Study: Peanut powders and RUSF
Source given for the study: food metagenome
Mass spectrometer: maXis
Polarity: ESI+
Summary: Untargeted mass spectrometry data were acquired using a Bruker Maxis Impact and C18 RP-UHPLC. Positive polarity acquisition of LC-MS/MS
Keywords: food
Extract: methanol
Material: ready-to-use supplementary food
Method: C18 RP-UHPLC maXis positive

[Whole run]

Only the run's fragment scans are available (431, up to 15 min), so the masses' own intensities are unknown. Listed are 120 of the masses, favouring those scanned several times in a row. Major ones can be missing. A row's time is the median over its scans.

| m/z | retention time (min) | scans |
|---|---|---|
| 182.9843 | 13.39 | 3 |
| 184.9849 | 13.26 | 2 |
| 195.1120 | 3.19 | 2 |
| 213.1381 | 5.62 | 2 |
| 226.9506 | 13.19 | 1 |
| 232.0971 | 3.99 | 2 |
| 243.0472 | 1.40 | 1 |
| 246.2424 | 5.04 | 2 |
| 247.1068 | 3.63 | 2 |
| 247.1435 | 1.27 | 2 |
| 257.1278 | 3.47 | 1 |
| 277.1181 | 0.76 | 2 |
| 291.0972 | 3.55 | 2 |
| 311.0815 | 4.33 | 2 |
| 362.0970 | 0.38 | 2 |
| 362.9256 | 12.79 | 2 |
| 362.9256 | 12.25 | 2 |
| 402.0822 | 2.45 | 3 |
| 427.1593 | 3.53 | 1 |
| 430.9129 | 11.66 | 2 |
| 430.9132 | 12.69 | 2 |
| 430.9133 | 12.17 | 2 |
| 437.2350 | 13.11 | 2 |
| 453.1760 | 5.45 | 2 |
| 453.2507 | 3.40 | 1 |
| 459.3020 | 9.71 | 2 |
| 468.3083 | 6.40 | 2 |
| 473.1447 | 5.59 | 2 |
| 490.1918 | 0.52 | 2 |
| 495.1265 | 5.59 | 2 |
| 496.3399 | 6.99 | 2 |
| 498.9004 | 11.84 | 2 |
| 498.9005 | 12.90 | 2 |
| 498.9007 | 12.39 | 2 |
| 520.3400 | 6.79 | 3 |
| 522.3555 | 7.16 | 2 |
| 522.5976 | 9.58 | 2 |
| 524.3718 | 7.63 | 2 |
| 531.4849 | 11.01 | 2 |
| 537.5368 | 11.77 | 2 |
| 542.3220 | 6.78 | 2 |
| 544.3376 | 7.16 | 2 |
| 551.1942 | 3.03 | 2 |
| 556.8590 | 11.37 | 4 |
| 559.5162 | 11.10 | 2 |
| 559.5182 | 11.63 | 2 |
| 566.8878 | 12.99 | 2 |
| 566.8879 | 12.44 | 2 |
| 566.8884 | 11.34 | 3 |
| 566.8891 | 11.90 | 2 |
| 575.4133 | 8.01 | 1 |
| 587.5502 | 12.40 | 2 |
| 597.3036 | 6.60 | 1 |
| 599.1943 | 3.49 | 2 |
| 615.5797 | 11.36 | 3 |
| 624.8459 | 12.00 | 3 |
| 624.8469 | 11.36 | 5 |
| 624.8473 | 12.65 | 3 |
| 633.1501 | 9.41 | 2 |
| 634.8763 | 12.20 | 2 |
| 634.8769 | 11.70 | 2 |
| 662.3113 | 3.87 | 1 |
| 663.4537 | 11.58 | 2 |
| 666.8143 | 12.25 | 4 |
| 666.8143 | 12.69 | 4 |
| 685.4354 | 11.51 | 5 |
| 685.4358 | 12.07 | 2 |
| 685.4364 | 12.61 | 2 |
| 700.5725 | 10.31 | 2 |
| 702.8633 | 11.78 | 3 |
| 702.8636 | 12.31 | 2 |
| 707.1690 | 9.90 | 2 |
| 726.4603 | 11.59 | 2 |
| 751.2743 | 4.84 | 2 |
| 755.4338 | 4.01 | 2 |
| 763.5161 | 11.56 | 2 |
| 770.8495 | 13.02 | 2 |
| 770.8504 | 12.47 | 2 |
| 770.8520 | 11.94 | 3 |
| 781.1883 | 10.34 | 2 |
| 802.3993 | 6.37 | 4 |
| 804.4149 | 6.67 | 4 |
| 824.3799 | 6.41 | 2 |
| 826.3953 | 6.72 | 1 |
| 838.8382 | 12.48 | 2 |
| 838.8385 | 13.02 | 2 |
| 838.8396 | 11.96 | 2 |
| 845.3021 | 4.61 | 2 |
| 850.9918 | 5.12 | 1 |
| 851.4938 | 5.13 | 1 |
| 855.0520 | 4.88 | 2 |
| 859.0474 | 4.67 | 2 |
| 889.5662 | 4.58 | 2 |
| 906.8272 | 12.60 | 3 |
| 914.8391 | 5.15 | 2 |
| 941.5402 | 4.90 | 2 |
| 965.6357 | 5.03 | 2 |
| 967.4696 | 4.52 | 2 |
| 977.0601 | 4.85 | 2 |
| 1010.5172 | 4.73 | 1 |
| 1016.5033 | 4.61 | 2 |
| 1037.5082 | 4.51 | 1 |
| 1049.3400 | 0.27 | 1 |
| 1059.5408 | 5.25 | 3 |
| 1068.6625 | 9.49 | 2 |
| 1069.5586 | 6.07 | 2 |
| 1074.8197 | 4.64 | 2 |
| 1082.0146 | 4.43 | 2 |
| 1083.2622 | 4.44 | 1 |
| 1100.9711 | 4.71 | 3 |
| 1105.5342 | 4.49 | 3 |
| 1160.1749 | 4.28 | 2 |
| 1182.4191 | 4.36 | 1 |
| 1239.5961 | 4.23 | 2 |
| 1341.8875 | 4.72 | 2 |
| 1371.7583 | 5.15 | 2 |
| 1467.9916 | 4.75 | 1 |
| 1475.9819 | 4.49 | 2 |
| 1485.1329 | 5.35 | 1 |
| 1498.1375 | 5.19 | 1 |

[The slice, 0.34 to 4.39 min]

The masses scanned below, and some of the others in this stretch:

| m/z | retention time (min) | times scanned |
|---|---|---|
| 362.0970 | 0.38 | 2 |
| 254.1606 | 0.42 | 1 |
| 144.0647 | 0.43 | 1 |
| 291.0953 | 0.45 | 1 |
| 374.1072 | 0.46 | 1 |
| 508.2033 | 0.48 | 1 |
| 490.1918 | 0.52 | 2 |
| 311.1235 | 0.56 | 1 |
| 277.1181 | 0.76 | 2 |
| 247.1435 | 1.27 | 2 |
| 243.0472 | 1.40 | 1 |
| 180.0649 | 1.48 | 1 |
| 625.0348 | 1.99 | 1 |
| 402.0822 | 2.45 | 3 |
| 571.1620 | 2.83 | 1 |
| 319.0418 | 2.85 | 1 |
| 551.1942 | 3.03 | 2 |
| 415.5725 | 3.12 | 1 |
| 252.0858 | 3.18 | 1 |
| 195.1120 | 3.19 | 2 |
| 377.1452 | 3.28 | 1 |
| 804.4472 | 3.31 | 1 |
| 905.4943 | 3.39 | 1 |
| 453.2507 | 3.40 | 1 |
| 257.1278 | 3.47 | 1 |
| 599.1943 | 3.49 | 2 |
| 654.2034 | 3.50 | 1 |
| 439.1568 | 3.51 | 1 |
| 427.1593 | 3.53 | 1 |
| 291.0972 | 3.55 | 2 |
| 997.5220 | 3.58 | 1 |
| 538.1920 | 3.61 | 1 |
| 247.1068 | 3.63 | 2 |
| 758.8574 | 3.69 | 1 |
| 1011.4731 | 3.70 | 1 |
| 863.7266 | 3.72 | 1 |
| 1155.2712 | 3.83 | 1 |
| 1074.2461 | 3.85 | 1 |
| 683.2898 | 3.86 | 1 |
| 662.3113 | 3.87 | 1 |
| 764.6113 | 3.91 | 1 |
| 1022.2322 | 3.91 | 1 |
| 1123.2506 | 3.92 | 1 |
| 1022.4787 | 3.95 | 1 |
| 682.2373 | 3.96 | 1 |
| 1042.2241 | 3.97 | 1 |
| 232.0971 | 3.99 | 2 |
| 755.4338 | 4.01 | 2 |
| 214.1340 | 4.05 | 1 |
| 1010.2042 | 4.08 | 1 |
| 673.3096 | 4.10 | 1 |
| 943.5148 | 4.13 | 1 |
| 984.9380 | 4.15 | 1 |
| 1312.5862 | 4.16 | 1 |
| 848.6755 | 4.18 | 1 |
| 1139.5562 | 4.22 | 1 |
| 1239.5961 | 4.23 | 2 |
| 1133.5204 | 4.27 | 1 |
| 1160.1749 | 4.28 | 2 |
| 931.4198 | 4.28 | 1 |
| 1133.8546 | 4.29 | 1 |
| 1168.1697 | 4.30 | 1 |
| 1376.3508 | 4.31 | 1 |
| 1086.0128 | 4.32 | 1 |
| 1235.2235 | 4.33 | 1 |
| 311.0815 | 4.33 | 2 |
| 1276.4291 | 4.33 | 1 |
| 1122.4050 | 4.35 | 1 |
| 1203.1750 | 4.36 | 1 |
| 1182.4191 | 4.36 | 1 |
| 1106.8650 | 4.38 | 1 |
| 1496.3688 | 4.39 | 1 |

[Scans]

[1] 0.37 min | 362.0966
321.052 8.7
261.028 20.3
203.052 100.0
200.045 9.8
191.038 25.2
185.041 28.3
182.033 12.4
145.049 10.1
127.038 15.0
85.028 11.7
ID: Precursor loses C6H12O6 to 182.033. Small ions: 85.028 C4H5O2+.

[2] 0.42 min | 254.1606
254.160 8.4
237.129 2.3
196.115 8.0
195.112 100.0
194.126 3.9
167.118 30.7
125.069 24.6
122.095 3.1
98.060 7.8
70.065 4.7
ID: [M+H]+ of C11H19N5O2; a weak lead is Verpacamide A, NC(N)=NCCCC1NC(=O)C2CCCN2C1=O or something close to it. Class: Carboxylic acids and derivatives.
Peak formulas, by exact mass:
  70.065 = C4H8N+
  98.060 = C5H8NO+
  125.069 = C6H9N2O+
  167.118 = C9H15N2O+
  195.112 = C10H15N2O2+
  254.160 = C11H20N5O2+ precursor

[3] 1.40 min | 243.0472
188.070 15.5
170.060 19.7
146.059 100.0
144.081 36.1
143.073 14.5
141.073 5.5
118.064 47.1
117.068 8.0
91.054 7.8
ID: Small ions: 91.054 C7H7+.

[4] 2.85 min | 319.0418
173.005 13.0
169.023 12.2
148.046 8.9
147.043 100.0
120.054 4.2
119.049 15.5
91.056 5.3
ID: Likely Coutaric acid, O=C(C=Cc1ccc(O)cc1)OC(C(=O)O)C(O)C(=O)O (C13H12O8, [M+Na]+). Class: Cinnamic acids and derivatives.
Peak formulas, by exact mass:
  119.049 = C8H7O+
  147.043 = C9H7O2+ coumaroyl acylium
  173.005 = C4H6NaO6+
Candidates for C13H12O8 [M+Na]+, with the chance of each:
  Coutaric acid, O=C(C=Cc1ccc(O)cc1)OC(C(=O)O)C(O)C(=O)O: 74%
  O=C(C=Cc1ccc(O)cc1)OC(=O)C(O)C(O)C(=O)O: 3%
  not listed: 23%

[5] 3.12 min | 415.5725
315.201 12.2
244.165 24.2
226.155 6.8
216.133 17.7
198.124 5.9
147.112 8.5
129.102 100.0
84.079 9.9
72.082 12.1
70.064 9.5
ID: Small ions: 147.112 C6H15N2O2+, 129.102 C6H13N2O+, 70.064 C4H8N+.

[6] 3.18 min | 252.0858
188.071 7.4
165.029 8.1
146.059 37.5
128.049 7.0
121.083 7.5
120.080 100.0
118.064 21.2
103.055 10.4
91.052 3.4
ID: Tentatively n-carboxyacetyl-d-phenylalanine, O=C(O)CC(=O)NC(Cc1ccccc1)C(=O)O (C12H13NO5, [M+H]+).
Peak formulas, by exact mass:
  118.064 = C8H8N+
  120.080 = C8H10N+
  128.049 = C9H6N+
  146.059 = C9H8NO+
Candidates for C12H13NO5 [M+H]+, with the chance of each:
  n-carboxyacetyl-d-phenylalanine, O=C(O)CC(=O)NC(Cc1ccccc1)C(=O)O: 52%
  not listed: 48%

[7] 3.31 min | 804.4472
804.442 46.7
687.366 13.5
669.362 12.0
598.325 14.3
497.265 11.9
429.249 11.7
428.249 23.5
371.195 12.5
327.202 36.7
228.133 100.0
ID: Likely formula C34H61N9O13 ([M+H]+, ion C34H62N9O13+).
Peak formulas, by exact mass:
  228.133 = C10H18N3O3+
  669.362 = C27H53N6O13+
  804.442 = C34H62N9O13+ precursor
Candidates for C34H61N9O13 [M+H]+, with the chance of each:
  CC(NC(=O)C(NC(=O)C(CO)NC(=O)C(NC(=O)C(NC(=O)C(CCC(N)=O)NC(=O)C(N)C(C)C)C(C)C)C(C)O)C(C)O)C(=O)NC(C(=O)O)C(C)C (in silico): 13%
  not listed: 87%

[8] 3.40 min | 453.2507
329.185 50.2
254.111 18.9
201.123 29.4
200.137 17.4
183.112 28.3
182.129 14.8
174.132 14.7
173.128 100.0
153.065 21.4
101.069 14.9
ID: No annotation.

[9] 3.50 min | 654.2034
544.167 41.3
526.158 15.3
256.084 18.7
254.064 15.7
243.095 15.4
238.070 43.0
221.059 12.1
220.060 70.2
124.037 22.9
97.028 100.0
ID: Best ion formula, uncertain: C29H36NO16+.
Peak formulas, by exact mass:
  97.028 = C5H5O2+
  220.060 = C11H10NO4+
  221.059 = C15H9O2+
  238.070 = C11H12NO5+
  254.064 = C11H12NO6+
  544.167 = C23H30NO14+

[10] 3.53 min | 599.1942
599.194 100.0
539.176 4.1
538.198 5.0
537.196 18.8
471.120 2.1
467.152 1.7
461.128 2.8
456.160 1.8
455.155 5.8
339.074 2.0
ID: Likely formula C25H36O15 ([M+Na]+, ion C25H36NaO15+).

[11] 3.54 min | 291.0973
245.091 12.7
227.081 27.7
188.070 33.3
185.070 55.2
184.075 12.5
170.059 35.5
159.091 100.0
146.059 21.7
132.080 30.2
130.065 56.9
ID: Tentatively Malonyltryptophan, O=C(O)CC(=O)NC(Cc1c[nH]c2ccccc12)C(=O)O (C14H14N2O5, [M+H]+). Class: Carboxylic acids and derivatives.
Peak formulas, by exact mass:
  130.065 = C9H8N+
  132.080 = C9H10N+
  146.059 = C9H8NO+
  159.091 = C10H11N2+
  170.059 = C11H8NO+
  184.075 = C12H10NO+
  185.070 = C11H9N2O+
  188.070 = C11H10NO2+
  227.081 = C13H11N2O2+
  245.091 = C13H13N2O3+
Candidates for C14H14N2O5 [M+H]+, with the chance of each:
  Malonyltryptophan, O=C(O)CC(=O)NC(Cc1c[nH]c2ccccc12)C(=O)O: 67%
  not listed: 33%

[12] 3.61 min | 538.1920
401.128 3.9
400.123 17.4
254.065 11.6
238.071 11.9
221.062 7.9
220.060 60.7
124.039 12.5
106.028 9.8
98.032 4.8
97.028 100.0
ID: [M+H]+ of C25H31NO12; a weak lead is O=C(OCC1(O)COC(OC2C(Oc3ccc(CCO)cc3)OC(CO)C(O)C2O)C1O)c1cccnc1 or something close to it.
Peak formulas, by exact mass:
  97.028 = C5H5O2+
  106.028 = C6H4NO+
  124.039 = C6H6NO2+
  220.060 = C11H10NO4+
  238.071 = C11H12NO5+
  254.065 = C11H12NO6+
  400.123 = C17H22NO10+

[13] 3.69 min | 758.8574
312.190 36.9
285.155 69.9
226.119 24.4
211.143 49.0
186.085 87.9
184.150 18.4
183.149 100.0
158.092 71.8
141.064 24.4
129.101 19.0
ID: Small ions: 141.064 C6H9N2O2+.

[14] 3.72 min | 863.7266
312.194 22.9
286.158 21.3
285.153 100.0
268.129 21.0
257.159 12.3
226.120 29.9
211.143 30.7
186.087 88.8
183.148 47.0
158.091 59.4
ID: Small ions: 158.091 C6H12N3O2+.

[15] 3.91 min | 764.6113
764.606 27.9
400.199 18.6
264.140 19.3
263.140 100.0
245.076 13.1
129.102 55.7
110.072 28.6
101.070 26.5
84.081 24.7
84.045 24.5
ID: Small ions: 101.070 C4H9N2O+, 84.081 C5H10N+, 84.045 C4H6NO+. Commonly read as 84.081 (lysine or pipecolate immonium), 84.045 (glutamate or glutamine fragment), though other structures fit.

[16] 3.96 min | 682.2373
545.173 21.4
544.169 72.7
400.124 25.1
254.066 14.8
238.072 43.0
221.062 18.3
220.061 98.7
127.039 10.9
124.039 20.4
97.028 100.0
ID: Likely formula C31H39NO16 ([M+H]+, ion C31H40NO16+).
Peak formulas, by exact mass:
  97.028 = C5H5O2+
  124.039 = C6H6NO2+
  127.039 = C6H7O3+
  220.061 = C11H10NO4+
  254.066 = C11H12NO6+
  400.124 = C17H22NO10+

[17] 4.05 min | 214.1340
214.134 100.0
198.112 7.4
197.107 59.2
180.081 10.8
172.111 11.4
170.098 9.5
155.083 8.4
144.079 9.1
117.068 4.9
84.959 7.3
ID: Best ion formula, uncertain: C13H16N3+. This spectrum alone may not be enough to confirm it.
Peak formulas, by exact mass:
  144.079 = C10H10N+
  172.111 = C12H14N+
  197.107 = C13H13N2+
  214.134 = C13H16N3+ precursor

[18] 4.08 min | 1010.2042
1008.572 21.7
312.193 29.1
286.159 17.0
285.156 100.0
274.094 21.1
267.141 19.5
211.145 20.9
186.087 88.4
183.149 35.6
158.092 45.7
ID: Not annotated.

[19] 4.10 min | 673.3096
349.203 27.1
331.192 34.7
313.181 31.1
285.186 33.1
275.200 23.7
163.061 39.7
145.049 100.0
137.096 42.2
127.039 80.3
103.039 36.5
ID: Likely formula C32H48O15 ([M+H]+, ion C32H49O15+).
Peak formulas, by exact mass:
  103.039 = C4H7O3+
  127.039 = C6H7O3+
  137.096 = C9H13O+
  145.049 = C6H9O4+
  275.200 = C18H27O2+

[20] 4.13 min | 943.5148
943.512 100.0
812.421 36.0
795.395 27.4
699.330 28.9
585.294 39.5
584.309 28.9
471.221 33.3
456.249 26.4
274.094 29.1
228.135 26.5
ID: Unknown.

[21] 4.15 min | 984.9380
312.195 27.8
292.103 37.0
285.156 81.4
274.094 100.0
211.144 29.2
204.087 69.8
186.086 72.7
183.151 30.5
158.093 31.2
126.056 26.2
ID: No confident match or formula.

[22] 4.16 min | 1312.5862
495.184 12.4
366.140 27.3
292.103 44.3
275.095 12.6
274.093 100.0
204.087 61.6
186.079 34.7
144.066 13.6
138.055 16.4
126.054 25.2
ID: Small ions: 144.066 C6H10NO3+, 138.055 C7H8NO2+.

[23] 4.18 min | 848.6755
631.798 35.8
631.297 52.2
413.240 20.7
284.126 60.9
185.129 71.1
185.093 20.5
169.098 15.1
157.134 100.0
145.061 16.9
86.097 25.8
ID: Unknown.

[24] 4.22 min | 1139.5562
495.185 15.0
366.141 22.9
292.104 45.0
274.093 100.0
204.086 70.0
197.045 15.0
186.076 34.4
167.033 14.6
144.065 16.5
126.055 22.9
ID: Small ions: 144.065 C6H10NO3+, 126.055 C6H8NO2+.

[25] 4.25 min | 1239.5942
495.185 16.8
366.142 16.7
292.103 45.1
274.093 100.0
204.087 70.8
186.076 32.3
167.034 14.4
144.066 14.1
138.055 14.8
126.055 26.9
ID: Small ions: 144.066 C6H10NO3+, 138.055 C7H8NO2+, 126.055 C6H8NO2+.

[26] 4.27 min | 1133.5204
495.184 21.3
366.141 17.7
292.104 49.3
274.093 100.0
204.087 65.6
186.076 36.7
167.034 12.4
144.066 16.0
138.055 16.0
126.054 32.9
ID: Small ions: 144.066 C6H10NO3+, 138.055 C7H8NO2+, 126.054 C6H8NO2+.

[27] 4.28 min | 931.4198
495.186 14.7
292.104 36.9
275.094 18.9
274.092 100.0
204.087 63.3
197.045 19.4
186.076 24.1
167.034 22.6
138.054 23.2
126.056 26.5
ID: No confident match or formula.

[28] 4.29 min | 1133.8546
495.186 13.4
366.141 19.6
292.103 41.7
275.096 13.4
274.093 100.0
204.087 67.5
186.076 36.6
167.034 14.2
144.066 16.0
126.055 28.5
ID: Small ions: 126.055 C6H8NO2+.

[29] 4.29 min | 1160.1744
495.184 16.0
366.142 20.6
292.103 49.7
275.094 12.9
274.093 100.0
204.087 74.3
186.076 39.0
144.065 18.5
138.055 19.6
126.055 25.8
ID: Small ions: 144.065 C6H10NO3+, 138.055 C7H8NO2+, 126.055 C6H8NO2+.

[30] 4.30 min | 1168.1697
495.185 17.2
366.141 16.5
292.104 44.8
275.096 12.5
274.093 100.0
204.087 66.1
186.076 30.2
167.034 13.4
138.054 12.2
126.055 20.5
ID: Small ions: 126.055 C6H8NO2+.

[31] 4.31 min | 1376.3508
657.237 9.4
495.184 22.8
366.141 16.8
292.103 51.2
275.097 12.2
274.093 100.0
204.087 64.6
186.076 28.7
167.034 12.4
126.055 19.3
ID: Small ions: 126.055 C6H8NO2+.

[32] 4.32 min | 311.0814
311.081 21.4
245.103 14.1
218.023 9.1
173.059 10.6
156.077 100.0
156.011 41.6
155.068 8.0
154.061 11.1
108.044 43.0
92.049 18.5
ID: Likely Sulfadimethoxine, COc1cc(NS(=O)(=O)c2ccc(N)cc2)nc(OC)n1 (C12H14N4O4S, [M+H]+). Class: Benzene and substituted derivatives.
Peak formulas, by exact mass:
  92.049 = C6H6N+
  108.044 = C6H6NO+
  154.061 = C6H8N3O2+
  156.011 = C6H6NO2S+
  156.077 = C6H10N3O2+
  218.023 = C6H8N3O4S+
  245.103 = C12H13N4O2+
  311.081 = C12H15N4O4S+ precursor
Candidates for C12H14N4O4S [M+H]+, with the chance of each:
  Sulfadimethoxine, COc1cc(NS(=O)(=O)c2ccc(N)cc2)nc(OC)n1: 79%
  sulphamoprine, COc1cc(OC)nc(NS(=O)(=O)c2ccc(N)cc2)n1: 9%
  Sulfadoxine, COc1ncnc(NS(=O)(=O)c2ccc(N)cc2)c1OC: 5%
  not listed: 7%

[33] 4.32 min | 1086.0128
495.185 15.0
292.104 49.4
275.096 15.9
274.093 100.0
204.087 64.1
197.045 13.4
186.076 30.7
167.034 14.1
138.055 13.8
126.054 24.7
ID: Small ions: 138.055 C7H8NO2+, 126.054 C6H8NO2+.

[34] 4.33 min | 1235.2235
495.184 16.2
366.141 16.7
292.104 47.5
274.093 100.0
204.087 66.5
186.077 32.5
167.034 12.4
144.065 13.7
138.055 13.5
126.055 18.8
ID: Small ions: 144.065 C6H10NO3+, 138.055 C7H8NO2+, 126.055 C6H8NO2+.

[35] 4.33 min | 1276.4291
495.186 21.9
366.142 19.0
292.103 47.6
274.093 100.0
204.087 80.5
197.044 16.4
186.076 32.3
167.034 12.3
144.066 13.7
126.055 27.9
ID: Small ions: 144.066 C6H10NO3+, 126.055 C6H8NO2+.

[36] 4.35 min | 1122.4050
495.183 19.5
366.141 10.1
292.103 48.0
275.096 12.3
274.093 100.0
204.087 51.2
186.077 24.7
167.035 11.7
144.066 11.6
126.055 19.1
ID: Small ions: 144.066 C6H10NO3+, 126.055 C6H8NO2+.

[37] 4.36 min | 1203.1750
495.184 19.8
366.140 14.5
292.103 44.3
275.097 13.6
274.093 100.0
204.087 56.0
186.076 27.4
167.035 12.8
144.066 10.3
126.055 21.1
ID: Small ions: 126.055 C6H8NO2+.

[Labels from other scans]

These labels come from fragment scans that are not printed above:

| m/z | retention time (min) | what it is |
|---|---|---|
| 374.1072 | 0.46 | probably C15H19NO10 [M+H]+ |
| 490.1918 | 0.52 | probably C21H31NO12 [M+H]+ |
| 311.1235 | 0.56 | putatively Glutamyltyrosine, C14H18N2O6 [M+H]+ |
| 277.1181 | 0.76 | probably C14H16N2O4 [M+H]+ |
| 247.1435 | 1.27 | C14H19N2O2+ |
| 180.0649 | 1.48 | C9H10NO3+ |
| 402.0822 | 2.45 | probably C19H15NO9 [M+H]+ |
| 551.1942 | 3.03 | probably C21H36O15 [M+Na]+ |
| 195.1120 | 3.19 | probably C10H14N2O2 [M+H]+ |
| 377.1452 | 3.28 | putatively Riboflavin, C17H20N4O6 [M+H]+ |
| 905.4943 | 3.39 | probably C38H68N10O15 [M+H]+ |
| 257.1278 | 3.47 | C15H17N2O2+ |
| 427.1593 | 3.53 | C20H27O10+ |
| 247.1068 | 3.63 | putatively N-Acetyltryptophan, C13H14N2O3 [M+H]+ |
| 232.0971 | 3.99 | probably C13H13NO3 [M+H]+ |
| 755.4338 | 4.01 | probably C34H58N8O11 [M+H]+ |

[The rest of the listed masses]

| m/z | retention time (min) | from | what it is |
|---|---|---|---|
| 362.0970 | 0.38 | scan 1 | not assigned |
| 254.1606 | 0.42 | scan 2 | tentatively Verpacamide A or an isomer, C11H19N5O2 [M+H]+ |
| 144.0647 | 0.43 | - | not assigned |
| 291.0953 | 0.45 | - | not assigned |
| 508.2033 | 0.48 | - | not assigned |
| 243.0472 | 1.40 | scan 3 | not assigned |
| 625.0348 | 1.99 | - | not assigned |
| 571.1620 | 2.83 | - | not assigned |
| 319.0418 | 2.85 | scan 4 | likely Coutaric acid, C13H12O8 [M+Na]+ |
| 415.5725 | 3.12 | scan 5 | not assigned |
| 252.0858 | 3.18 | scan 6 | tentatively n-carboxyacetyl-d-phenylalanine, C12H13NO5 [M+H]+ |
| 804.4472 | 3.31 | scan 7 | probably C34H61N9O13 [M+H]+ |
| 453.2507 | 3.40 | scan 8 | not assigned |
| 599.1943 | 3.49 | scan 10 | probably C25H36O15 [M+Na]+ |
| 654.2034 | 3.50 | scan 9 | tentatively C29H36NO16+ |
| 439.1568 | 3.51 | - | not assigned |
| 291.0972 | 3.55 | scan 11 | tentatively Malonyltryptophan, C14H14N2O5 [M+H]+ |
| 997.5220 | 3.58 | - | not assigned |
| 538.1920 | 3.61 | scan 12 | tentatively O=C(OCC1(O)COC(OC2C(Oc3ccc(CCO)cc3)OC(CO)C(O)C2O)C1O)c1cccnc1 or an isomer, C25H31NO12 [M+H]+ |
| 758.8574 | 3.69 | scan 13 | not assigned |
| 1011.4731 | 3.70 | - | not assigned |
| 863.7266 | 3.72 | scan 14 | not assigned |
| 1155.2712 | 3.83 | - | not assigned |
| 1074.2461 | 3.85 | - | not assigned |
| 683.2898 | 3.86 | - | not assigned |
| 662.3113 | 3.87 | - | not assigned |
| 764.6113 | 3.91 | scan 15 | not assigned |
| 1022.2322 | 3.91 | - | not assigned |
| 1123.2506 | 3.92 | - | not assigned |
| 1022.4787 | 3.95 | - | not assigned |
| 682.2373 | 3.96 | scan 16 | probably C31H39NO16 [M+H]+ |
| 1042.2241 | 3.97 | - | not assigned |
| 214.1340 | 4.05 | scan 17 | tentatively C13H16N3+ |
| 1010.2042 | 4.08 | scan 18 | not assigned |
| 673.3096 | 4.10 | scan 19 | probably C32H48O15 [M+H]+ |
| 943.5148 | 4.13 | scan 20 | not assigned |
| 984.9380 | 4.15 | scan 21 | not assigned |
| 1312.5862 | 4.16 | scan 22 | not assigned |
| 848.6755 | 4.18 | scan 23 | not assigned |
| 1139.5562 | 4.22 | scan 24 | not assigned |
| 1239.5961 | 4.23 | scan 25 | not assigned |
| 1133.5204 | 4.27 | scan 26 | not assigned |
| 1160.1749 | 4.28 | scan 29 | not assigned |
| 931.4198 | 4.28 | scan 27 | not assigned |
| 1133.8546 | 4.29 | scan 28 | not assigned |
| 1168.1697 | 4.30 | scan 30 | not assigned |
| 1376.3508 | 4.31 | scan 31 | not assigned |
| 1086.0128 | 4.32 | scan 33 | not assigned |
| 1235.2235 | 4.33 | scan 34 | not assigned |
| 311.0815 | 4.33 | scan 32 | likely Sulfadimethoxine, C12H14N4O4S [M+H]+, often an added standard |
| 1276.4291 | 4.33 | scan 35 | not assigned |
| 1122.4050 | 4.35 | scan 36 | not assigned |
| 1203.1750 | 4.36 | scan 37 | not assigned |
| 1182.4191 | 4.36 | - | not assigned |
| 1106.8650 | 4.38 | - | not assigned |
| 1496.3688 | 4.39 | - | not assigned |